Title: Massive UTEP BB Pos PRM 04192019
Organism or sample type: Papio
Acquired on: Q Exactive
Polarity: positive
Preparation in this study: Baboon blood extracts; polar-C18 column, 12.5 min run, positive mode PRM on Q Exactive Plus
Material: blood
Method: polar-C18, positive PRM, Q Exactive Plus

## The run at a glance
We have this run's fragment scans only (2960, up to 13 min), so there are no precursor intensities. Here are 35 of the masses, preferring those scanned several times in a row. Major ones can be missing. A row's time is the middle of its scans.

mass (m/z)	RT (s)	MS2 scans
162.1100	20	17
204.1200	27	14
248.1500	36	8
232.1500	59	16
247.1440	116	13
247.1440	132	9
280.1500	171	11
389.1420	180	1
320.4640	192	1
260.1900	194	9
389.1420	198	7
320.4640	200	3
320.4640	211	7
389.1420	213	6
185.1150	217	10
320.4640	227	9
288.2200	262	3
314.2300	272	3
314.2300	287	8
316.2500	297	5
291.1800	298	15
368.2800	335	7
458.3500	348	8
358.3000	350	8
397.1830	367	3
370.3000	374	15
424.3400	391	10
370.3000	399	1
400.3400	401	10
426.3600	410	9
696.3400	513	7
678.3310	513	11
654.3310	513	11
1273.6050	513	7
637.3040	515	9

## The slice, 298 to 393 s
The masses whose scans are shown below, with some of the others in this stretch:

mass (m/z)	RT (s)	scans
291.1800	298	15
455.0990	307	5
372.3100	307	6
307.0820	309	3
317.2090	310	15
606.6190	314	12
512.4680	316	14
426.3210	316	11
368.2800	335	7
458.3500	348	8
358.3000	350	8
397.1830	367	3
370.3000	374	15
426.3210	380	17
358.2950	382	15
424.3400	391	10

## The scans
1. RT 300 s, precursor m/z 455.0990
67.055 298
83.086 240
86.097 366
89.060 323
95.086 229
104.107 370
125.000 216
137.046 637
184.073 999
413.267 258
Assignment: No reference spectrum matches. Formula: undetermined. By mass alone: 104.107 C5H14NO+, 95.086 C7H11+, 89.060 C4H9O2+, 86.097 C5H12N+, 83.086 C6H11+, 67.055 C5H7+. Possible markers: 104.107 (choline), 89.060 (polyethylene glycol unit).

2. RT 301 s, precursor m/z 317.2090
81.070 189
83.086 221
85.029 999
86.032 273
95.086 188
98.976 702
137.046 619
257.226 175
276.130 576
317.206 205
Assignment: The ion is C20H29O3+. A better scan would help confirm this.

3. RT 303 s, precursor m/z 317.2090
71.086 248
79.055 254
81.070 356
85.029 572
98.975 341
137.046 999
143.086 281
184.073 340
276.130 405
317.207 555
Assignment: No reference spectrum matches. Formula: undetermined. By mass alone: 85.029 C4H5O2+, 81.070 C6H9+, 79.055 C6H7+, 71.086 C5H11+.

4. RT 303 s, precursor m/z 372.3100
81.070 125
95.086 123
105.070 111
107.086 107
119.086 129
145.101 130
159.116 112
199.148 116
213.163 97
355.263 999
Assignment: The ion is C21H42NO4+. A better scan would help confirm this. Much of the strong signal is not assigned to this ion.

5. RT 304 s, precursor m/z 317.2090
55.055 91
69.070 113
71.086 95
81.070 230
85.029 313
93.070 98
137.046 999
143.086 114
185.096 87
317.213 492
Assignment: The ion is C20H29O3+.

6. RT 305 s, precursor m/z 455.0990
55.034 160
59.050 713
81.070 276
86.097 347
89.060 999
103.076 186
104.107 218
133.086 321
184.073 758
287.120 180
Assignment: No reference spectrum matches. Formula: undetermined. By mass alone: 104.107 C5H14NO+, 89.060 C4H9O2+, 86.097 C5H12N+, 81.070 C6H9+, 59.050 C3H7O+. Possible markers: 104.107 (choline), 89.060 (polyethylene glycol unit).

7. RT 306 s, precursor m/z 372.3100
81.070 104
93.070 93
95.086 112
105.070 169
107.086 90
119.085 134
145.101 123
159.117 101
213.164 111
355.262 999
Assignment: The ion is C21H42NO4+. A better scan would help confirm this. Much of the strong signal is not assigned to this ion.

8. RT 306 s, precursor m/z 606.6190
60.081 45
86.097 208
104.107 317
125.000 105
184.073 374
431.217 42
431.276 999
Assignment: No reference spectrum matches. Formula: undetermined. By mass alone: 104.107 C5H14NO+, 86.097 C5H12N+. Possible markers: 104.107 (choline).

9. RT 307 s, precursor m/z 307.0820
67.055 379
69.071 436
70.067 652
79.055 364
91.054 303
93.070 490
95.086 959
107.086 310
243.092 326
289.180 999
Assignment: Best ion formula, uncertain: C16H11N4O3+. This spectrum alone may not be enough to confirm it.

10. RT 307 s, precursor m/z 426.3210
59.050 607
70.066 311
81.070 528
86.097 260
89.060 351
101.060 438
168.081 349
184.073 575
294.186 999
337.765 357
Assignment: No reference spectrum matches. Formula: undetermined. By mass alone: 89.060 C4H9O2+, 86.097 C5H12N+, 81.070 C6H9+, 70.066 C4H8N+, 59.050 C3H7O+. Possible markers: 89.060 (polyethylene glycol unit), 70.066 (proline immonium).

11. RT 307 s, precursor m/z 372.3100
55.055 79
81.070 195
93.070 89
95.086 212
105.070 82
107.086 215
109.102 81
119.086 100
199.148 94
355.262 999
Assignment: The ion is C21H42NO4+. A better scan would help confirm this. Much of the strong signal is not assigned to this ion.

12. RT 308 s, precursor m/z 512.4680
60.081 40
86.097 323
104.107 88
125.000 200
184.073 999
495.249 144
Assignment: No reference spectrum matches. Formula: undetermined. By mass alone: 104.107 C5H14NO+, 86.097 C5H12N+.

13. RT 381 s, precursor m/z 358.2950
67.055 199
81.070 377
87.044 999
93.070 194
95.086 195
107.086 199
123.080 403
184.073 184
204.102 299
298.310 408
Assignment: The ion is C20H40NO4+.
Annotated peaks: 67.055 C5H7+; 81.070 C6H9+; 87.044 C4H7O2+; 93.070 C7H9+; 95.086 C7H11+; 107.086 C8H11+; 123.080 C8H11O+

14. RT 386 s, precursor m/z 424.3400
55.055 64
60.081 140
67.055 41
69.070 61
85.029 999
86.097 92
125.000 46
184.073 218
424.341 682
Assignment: The ion is C25H46NO4+. Likely class: Fatty Acyls.
Annotated peaks: 55.055 C4H7+; 60.081 C3H10N+; 67.055 C5H7+; 69.070 C5H9+; 85.029 C4H5O2+; 86.097 C5H12N+; 424.341 C25H46NO4+ (precursor)

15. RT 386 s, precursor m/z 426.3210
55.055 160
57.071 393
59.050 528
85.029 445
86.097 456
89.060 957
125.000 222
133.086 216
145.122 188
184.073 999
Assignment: Level 3: CAR 17:2;O | C24H43NO5 | [M+H]+.
Annotated peaks: 55.055 C4H7+; 57.071 C4H9+; 59.050 C3H7O+; 85.029 C4H5O2+; 86.097 C5H12N+; 145.122 C8H17O2+

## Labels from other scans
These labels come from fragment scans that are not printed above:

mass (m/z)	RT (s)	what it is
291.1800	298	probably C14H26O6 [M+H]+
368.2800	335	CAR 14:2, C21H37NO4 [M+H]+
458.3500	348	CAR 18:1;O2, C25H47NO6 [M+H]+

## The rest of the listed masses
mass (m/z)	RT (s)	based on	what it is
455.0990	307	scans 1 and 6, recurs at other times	unknown (perhaps background, or a peak's tail)
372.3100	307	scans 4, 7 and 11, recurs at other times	probably C21H42NO4+ (the spectrum may be mixed) (perhaps background, or a peak's tail)
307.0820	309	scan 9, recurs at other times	tentatively C16H11N4O3+ (perhaps background, or a peak's tail)
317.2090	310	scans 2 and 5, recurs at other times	probably C20H29O3+ (perhaps background, or a peak's tail)
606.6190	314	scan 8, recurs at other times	unknown (perhaps background, or a peak's tail)
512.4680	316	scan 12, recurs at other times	unknown (perhaps background, or a peak's tail)
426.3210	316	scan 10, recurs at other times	unknown (perhaps background, or a peak's tail)
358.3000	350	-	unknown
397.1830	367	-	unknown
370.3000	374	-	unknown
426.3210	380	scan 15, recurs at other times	CAR 17:2;O, C24H43NO5 [M+H]+ (perhaps background, or a peak's tail)
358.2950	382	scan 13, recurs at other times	C20H40NO4+ (perhaps background, or a peak's tail)
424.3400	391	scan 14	C25H46NO4+